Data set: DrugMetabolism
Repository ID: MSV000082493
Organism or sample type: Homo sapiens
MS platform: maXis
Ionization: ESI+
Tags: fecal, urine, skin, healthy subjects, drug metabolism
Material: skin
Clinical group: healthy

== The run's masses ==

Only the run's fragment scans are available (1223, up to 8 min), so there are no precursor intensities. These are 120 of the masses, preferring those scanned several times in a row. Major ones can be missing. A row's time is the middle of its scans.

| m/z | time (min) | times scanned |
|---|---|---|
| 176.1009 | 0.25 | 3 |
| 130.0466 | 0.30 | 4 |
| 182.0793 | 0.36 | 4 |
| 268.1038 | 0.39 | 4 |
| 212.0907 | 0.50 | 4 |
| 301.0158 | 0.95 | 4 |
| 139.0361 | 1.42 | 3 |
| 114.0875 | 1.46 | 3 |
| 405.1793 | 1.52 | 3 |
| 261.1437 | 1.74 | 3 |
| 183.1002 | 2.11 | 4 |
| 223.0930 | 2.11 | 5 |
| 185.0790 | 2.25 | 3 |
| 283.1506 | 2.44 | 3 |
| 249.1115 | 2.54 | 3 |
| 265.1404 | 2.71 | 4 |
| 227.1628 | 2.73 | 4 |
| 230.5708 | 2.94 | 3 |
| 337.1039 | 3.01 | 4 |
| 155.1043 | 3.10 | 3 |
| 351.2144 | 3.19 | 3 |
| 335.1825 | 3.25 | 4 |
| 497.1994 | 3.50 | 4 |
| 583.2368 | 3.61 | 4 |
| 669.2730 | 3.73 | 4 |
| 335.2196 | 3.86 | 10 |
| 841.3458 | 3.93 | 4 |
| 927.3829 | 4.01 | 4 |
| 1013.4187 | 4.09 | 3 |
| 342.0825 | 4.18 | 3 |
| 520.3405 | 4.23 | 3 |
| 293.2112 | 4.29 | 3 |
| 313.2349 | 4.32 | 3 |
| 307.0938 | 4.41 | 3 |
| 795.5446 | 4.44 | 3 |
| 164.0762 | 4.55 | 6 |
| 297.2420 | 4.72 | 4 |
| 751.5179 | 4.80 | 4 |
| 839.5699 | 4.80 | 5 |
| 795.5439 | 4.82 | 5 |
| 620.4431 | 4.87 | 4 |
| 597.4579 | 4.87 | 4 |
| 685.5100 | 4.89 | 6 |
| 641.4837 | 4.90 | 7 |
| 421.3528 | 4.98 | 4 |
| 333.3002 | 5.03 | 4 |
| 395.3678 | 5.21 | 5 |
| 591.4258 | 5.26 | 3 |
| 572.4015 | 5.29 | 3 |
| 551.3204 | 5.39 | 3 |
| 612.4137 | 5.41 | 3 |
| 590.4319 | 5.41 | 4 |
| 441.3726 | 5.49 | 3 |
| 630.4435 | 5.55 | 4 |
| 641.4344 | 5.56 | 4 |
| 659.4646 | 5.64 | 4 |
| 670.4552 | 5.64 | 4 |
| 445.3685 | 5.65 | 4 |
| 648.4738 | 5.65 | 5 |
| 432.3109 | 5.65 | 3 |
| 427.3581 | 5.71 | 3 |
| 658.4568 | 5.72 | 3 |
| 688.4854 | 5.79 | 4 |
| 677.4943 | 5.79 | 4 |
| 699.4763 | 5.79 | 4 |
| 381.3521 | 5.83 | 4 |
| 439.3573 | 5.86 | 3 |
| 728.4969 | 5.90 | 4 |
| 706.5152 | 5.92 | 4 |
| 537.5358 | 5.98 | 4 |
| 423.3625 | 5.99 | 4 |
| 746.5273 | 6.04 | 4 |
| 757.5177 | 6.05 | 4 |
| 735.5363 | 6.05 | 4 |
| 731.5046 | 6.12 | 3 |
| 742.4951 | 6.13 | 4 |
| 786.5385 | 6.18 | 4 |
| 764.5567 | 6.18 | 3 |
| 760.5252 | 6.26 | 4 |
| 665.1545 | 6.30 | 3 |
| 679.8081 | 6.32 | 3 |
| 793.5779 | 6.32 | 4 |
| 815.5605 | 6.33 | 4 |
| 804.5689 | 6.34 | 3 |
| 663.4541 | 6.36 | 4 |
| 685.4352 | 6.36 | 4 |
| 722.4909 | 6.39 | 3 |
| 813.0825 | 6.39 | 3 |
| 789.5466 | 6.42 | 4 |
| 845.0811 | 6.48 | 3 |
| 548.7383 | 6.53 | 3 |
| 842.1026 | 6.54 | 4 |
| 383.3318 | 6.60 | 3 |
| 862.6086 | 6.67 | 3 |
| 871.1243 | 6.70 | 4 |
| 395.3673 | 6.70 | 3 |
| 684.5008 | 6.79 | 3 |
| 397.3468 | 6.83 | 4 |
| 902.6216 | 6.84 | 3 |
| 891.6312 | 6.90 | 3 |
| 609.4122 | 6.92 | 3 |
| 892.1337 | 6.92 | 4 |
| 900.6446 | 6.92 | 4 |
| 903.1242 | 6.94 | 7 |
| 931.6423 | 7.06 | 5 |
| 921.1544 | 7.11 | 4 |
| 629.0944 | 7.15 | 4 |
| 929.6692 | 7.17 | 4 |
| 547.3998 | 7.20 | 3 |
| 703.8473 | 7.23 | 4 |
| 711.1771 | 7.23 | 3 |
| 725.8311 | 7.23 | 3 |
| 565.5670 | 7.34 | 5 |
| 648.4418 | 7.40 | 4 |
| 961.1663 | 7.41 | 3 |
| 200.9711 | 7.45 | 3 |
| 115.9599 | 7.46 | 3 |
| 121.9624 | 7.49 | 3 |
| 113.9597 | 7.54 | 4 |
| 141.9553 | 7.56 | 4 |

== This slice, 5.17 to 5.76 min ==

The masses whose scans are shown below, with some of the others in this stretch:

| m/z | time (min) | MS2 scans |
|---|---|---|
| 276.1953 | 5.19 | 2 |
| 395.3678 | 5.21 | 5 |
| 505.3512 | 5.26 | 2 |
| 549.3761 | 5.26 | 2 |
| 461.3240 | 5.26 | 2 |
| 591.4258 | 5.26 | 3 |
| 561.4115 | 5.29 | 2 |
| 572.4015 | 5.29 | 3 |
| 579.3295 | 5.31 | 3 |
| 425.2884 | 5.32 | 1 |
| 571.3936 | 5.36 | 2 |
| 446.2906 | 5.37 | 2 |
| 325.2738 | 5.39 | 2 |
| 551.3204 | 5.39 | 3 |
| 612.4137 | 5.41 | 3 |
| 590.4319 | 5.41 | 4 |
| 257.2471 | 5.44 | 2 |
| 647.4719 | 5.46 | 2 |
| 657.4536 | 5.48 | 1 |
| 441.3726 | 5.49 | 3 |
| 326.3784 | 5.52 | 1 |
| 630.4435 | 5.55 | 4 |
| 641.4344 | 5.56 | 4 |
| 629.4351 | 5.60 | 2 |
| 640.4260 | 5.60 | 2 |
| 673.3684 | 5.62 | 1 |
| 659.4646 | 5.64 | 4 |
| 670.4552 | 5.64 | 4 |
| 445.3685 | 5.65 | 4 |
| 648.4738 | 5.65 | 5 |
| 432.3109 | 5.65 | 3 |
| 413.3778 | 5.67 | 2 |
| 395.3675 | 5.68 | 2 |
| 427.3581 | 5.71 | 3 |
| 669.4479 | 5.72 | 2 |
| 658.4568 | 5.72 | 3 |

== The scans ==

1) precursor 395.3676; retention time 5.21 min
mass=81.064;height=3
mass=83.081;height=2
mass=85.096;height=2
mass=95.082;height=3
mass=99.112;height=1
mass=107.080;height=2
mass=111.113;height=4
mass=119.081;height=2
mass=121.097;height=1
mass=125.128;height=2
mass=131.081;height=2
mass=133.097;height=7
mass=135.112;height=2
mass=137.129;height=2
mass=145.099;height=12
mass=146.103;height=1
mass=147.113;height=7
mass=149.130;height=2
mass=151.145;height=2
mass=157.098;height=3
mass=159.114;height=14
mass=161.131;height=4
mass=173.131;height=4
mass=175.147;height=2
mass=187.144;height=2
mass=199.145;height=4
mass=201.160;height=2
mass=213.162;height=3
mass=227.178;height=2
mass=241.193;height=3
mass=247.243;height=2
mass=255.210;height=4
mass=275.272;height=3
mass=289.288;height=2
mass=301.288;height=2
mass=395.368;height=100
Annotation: Best ion formula, uncertain: C29H47+. A better scan would help confirm this.

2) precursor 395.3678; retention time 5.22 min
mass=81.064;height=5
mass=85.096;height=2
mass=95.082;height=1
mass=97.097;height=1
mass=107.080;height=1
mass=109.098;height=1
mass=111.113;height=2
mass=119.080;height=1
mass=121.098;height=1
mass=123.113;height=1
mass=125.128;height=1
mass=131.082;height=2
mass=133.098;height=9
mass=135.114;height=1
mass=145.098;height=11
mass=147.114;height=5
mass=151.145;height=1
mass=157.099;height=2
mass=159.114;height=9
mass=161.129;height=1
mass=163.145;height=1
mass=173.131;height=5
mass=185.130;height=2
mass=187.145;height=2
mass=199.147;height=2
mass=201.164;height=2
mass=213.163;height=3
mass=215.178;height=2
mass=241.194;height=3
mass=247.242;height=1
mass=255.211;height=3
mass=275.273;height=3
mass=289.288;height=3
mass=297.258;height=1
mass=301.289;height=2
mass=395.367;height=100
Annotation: Best ion formula, uncertain: C29H47+. A better scan would help confirm this.

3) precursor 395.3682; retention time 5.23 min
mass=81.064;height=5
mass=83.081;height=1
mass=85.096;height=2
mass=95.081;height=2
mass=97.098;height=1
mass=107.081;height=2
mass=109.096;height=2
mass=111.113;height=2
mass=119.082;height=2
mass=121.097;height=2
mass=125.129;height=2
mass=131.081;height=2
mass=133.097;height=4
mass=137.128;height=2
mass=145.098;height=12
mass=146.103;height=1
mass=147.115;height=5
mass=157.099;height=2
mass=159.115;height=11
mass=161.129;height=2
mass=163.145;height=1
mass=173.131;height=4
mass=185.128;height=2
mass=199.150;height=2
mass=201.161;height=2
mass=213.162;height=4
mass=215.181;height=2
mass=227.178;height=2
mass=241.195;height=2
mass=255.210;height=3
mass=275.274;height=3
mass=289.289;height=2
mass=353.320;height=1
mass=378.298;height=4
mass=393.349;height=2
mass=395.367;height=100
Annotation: Best ion formula, uncertain: C29H47+. A better scan would help confirm this.

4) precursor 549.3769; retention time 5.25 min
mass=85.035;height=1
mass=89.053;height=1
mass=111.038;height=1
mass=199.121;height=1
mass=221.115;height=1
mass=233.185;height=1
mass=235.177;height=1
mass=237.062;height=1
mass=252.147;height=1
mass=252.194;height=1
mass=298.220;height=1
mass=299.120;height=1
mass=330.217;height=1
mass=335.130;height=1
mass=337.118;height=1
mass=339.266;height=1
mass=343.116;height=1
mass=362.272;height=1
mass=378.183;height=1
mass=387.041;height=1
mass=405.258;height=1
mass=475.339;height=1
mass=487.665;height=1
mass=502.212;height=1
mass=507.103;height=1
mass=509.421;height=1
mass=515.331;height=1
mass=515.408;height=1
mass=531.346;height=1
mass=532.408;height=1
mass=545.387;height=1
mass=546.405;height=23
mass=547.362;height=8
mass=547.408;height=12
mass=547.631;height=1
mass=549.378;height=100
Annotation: Best ion formula, uncertain: C32H53O7+. A better scan would help confirm this.

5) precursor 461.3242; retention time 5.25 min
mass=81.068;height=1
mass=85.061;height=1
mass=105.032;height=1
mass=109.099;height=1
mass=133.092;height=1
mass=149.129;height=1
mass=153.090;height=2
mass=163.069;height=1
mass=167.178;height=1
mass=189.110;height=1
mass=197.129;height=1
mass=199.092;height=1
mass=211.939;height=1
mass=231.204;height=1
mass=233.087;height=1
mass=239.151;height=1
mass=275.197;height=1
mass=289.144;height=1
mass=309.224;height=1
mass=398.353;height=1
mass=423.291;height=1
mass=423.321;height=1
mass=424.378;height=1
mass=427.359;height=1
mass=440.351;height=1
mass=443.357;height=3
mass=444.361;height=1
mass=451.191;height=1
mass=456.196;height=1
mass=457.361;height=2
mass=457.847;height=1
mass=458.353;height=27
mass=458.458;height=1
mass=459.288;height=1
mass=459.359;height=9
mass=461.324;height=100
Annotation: Best ion formula, uncertain: C28H45O5+. A better scan would help confirm this.

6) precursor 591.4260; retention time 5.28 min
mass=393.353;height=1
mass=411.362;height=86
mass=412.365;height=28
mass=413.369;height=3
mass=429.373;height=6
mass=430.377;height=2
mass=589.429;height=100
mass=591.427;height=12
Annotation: C35H59O7+; most likely C35H58O7 as [M+H]+. No structure assigned.

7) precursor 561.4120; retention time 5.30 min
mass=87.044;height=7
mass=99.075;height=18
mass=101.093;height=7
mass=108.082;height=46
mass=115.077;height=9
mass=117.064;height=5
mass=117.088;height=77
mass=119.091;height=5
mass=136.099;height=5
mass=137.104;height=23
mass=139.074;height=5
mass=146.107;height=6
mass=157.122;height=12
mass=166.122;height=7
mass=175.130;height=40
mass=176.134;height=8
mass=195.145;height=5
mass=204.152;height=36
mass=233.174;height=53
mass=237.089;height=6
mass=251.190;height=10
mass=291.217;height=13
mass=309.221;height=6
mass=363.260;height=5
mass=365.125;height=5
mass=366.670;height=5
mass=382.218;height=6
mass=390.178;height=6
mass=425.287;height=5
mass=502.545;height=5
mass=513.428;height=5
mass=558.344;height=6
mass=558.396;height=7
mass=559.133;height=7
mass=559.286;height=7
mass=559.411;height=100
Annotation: Best ion formula, uncertain: C34H57O6+. A better scan would help confirm this. Much of the strong signal is not assigned to this ion.

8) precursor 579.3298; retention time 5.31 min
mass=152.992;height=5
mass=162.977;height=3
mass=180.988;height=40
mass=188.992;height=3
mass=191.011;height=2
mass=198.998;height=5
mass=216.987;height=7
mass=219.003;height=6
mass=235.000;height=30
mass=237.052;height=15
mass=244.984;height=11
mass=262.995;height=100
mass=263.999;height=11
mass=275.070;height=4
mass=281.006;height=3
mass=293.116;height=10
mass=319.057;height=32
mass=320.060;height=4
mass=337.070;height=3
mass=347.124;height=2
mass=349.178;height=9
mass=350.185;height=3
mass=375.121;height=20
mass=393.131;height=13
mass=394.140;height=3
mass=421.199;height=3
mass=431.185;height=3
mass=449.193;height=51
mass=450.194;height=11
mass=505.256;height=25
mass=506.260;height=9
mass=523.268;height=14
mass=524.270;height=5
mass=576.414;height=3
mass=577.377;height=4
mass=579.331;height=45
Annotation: Best ion formula, uncertain: C28H52O10P+. Confidence 0.67.
Annotated peaks: 579.331: C28H52O10P+ precursor | 523.268: C24H44O10P+ (C4H8 lost) | 505.256: C24H42O9P+ (C4H10O lost) | 449.193: C20H34O9P+ (C8H18O lost) | 393.131: C16H26O9P+ (C12H26O lost) | 349.178: C16H30O6P+ | 244.984: C8H6O7P+ | 219.003: C7H8O6P+ | 216.987: C7H6O6P+ | 198.998: C4H8O7P+ | 180.988: C4H6O6P+

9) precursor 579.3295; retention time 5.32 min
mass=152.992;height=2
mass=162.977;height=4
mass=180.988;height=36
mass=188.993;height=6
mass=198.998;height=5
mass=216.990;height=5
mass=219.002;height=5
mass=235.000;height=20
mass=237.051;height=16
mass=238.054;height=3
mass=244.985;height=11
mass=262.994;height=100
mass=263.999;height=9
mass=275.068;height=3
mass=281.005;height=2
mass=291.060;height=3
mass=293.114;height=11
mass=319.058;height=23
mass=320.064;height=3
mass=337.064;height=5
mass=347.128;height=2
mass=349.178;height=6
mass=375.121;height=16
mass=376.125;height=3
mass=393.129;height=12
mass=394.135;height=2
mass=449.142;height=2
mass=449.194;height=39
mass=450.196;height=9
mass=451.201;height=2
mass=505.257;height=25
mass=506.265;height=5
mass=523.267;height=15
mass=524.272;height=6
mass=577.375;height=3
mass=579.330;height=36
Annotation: Best ion formula, uncertain: C28H52O10P+. Confidence 0.67.
Annotated peaks: 579.330: C28H52O10P+ precursor | 523.267: C24H44O10P+ (C4H8 lost) | 505.257: C24H42O9P+ (C4H10O lost) | 449.194: C20H34O9P+ (C8H18O lost) | 393.129: C16H26O9P+ (C12H26O lost) | 349.178: C16H30O6P+ | 337.064: C12H18O9P+ | 244.985: C8H6O7P+ | 237.051: C8H14O6P+ | 216.990: C7H6O6P+ | 198.998: C4H8O7P+ | 188.993: C6H6O5P+ | 180.988: C4H6O6P+ | 162.977: C4H4O5P+

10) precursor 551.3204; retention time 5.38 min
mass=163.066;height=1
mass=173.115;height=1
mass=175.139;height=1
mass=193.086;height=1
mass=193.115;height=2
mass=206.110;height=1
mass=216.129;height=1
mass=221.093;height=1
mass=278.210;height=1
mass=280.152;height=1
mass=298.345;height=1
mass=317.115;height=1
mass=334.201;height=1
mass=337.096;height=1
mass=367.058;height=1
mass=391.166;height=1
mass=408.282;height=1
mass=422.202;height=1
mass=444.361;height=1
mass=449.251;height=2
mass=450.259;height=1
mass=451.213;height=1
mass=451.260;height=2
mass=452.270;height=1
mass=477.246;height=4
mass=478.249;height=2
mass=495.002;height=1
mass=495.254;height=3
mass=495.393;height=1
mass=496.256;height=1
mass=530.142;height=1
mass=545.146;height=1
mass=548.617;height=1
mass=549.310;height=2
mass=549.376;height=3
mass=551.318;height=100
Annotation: Best ion formula, uncertain: C29H44N4NaO5+. Confidence 0.58.
Structure candidates for C29H44N4O5 [M+Na]+, most likely first: Cc1ccc(CNC(=O)C(NC(=O)C2CCN(C(=O)C3CCCN3C(=O)OC(C)(C)C)CC2)C(C)C)cc1, p=0.21 | CCc1ccc(NC(=O)C(NC(=O)C2CCN(C(=O)C3CCCN3C(=O)OC(C)(C)C)CC2)C(C)C)cc1, p=0.07 | not listed, p=0.72
Annotated peaks: 551.318: C29H44N4NaO5+ precursor | 495.254: C25H36N4NaO5+ (C4H8 lost) | 478.249: C27H37NNaO5+ (C2H7N3 lost) | 477.246: C25H34N4NaO4+ (C4H10O lost) | 451.260: C27H35N2O4+ | 422.202: C22H29N3NaO4+ (C7H15NO lost) | 317.115: C19H18NaO3+ | 216.129: C7H19N3NaO3+ | 193.086: C11H13O3+

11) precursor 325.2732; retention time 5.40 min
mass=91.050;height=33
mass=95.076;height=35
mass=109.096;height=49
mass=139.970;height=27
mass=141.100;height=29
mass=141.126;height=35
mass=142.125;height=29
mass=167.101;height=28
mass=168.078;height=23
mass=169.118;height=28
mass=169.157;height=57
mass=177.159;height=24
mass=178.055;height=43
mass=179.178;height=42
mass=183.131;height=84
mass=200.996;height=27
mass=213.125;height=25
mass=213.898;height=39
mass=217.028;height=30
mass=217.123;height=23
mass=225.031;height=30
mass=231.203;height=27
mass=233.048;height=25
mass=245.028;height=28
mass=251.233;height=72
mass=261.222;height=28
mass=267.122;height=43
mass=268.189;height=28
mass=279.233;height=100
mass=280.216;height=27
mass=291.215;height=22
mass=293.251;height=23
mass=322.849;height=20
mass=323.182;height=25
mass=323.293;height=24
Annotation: Best ion formula, uncertain: C20H37O3+.

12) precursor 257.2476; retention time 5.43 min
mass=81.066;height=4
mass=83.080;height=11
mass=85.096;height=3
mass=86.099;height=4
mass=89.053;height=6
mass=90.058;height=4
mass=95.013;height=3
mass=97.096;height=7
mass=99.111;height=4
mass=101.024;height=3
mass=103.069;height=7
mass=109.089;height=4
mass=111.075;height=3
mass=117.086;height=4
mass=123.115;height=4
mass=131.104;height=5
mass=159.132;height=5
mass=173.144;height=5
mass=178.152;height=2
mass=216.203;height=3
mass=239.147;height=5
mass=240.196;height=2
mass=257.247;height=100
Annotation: Ion formula C16H33O2+; adduct and structure open. A better scan would help confirm this.

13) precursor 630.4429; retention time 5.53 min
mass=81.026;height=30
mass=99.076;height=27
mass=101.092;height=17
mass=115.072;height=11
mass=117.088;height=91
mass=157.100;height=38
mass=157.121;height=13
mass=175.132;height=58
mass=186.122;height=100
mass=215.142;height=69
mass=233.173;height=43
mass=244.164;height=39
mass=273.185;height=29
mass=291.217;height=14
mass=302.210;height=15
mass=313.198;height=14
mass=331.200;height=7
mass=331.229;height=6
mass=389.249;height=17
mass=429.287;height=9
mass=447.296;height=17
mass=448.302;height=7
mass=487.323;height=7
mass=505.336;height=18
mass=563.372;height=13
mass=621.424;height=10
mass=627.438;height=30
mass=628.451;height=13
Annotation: Best ion formula, uncertain: C36H60N3O6+. The call may need more than this one scan. Confidence 0.69.
Annotated peaks: 487.323: C33H43O3+ | 331.200: C19H27N2O3+ | 313.198: C17H29O5+ | 302.210: C19H28NO2+ | 291.217: C15H31O5+ | 273.185: C18H25O2+ | 244.164: C11H22N3O3+ | 233.173: C12H25O4+ | 215.142: C15H19O+ | 186.122: C8H16N3O2+ | 175.132: C9H19O3+ | 157.121: C9H17O2+ | 157.100: C12H13+

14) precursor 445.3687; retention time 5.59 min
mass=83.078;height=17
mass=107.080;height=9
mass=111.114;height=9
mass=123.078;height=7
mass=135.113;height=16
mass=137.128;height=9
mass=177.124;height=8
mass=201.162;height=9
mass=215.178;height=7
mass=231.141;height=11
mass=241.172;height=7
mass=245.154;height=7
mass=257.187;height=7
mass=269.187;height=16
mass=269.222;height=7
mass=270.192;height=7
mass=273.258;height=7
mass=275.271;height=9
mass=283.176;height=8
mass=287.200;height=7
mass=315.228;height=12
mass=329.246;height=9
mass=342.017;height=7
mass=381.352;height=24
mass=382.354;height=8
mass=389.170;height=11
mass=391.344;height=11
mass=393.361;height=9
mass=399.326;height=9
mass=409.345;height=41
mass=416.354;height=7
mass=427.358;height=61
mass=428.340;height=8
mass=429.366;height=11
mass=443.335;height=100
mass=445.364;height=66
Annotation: Best ion formula, uncertain: C29H49O3+.

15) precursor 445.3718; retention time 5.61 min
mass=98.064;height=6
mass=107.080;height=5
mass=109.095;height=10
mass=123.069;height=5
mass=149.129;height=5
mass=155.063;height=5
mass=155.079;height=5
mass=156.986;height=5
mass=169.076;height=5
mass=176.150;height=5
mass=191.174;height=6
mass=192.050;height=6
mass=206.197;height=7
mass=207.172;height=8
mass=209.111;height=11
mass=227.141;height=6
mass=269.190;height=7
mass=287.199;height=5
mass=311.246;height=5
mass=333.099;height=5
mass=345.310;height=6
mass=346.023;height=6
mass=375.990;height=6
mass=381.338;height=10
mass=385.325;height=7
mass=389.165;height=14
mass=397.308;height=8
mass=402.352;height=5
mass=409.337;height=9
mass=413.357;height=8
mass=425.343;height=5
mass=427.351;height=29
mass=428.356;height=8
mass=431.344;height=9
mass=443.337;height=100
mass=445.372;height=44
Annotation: Ion formula C29H49O3+; adduct and structure open. A better scan would help confirm this.

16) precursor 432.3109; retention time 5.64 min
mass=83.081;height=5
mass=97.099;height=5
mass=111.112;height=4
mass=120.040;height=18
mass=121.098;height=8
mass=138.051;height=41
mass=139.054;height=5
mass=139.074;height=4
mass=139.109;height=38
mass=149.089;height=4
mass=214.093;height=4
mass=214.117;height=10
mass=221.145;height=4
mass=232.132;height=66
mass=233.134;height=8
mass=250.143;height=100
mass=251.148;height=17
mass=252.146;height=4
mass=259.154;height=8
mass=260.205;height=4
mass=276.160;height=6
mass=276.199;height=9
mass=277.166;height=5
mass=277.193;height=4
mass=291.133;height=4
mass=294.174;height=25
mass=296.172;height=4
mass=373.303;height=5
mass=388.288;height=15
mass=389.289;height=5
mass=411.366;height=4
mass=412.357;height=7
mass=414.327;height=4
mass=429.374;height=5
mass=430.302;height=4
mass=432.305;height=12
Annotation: Best ion formula, uncertain: C26H42NO4+. A better scan would help confirm this. Confidence 0.80.
Annotated peaks: 276.160: C16H22NO3+ (C10H20O lost) | 250.143: C14H20NO3+ (C12H22O lost) | 232.132: C14H18NO2+ | 139.074: C8H11O2+ | 97.099: C7H13+

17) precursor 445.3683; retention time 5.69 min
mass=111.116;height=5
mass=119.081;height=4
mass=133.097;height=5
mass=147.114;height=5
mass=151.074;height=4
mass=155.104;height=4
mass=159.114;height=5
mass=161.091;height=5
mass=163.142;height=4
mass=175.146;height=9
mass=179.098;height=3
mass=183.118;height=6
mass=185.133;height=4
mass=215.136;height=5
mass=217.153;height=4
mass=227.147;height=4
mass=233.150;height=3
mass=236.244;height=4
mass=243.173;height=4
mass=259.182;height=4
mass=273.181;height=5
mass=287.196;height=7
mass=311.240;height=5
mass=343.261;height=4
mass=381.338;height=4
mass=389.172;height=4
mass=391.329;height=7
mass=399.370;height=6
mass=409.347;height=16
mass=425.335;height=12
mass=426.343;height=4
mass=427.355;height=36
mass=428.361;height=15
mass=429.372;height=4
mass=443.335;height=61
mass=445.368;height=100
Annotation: Best ion formula, uncertain: C29H49O3+.

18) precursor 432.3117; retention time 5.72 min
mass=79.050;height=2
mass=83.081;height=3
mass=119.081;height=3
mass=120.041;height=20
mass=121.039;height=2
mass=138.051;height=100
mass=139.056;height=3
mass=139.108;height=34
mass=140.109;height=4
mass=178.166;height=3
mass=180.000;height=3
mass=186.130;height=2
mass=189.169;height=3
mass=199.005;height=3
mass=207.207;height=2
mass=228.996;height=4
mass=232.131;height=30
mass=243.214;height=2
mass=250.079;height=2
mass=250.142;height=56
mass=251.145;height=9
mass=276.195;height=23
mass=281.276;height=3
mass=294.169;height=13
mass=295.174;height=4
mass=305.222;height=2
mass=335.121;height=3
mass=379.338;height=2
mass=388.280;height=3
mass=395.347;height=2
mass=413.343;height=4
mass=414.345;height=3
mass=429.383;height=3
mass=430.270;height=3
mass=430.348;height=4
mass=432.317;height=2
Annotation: Best ion formula, uncertain: C26H42NO4+. A better scan would help confirm this. Confidence 0.74.
Annotated peaks: 294.169: C16H24NO4+ (C10H18 lost) | 276.195: C17H26NO2+ (C9H16O2 lost) | 250.142: C14H20NO3+ (C12H22O lost) | 232.131: C14H18NO2+

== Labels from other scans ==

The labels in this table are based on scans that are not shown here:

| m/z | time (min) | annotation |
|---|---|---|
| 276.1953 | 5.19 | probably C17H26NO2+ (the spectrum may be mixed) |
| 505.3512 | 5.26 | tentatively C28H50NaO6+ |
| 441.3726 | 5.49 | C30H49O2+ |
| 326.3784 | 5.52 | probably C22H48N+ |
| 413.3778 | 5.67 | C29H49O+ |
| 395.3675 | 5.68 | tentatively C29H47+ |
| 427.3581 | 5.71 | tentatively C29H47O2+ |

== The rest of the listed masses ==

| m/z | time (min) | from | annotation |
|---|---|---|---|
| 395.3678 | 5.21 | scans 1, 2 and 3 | tentatively C29H47+ |
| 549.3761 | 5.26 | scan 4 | tentatively C32H53O7+ |
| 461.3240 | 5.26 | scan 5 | tentatively C28H45O5+ |
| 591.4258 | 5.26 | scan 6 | probably C35H58O7 [M+H]+ |
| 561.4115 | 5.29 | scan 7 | tentatively C34H57O6+ (the spectrum may be mixed) |
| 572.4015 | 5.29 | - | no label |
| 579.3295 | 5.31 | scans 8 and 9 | tentatively C28H52O10P+ |
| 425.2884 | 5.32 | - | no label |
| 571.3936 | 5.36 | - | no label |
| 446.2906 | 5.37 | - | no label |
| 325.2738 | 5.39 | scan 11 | tentatively C20H37O3+ |
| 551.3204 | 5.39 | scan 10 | tentatively C29H44N4NaO5+ |
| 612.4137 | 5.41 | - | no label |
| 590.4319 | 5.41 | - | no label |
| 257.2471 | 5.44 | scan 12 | probably C16H33O2+ |
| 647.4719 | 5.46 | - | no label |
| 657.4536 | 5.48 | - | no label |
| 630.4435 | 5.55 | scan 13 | tentatively C36H60N3O6+ |
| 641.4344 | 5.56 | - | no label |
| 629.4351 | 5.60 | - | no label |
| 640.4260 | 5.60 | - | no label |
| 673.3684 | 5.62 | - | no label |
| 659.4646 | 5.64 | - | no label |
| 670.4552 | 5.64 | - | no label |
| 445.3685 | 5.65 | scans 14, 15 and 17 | tentatively C29H49O3+ |
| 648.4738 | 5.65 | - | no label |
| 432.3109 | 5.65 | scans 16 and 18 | tentatively C26H42NO4+ |
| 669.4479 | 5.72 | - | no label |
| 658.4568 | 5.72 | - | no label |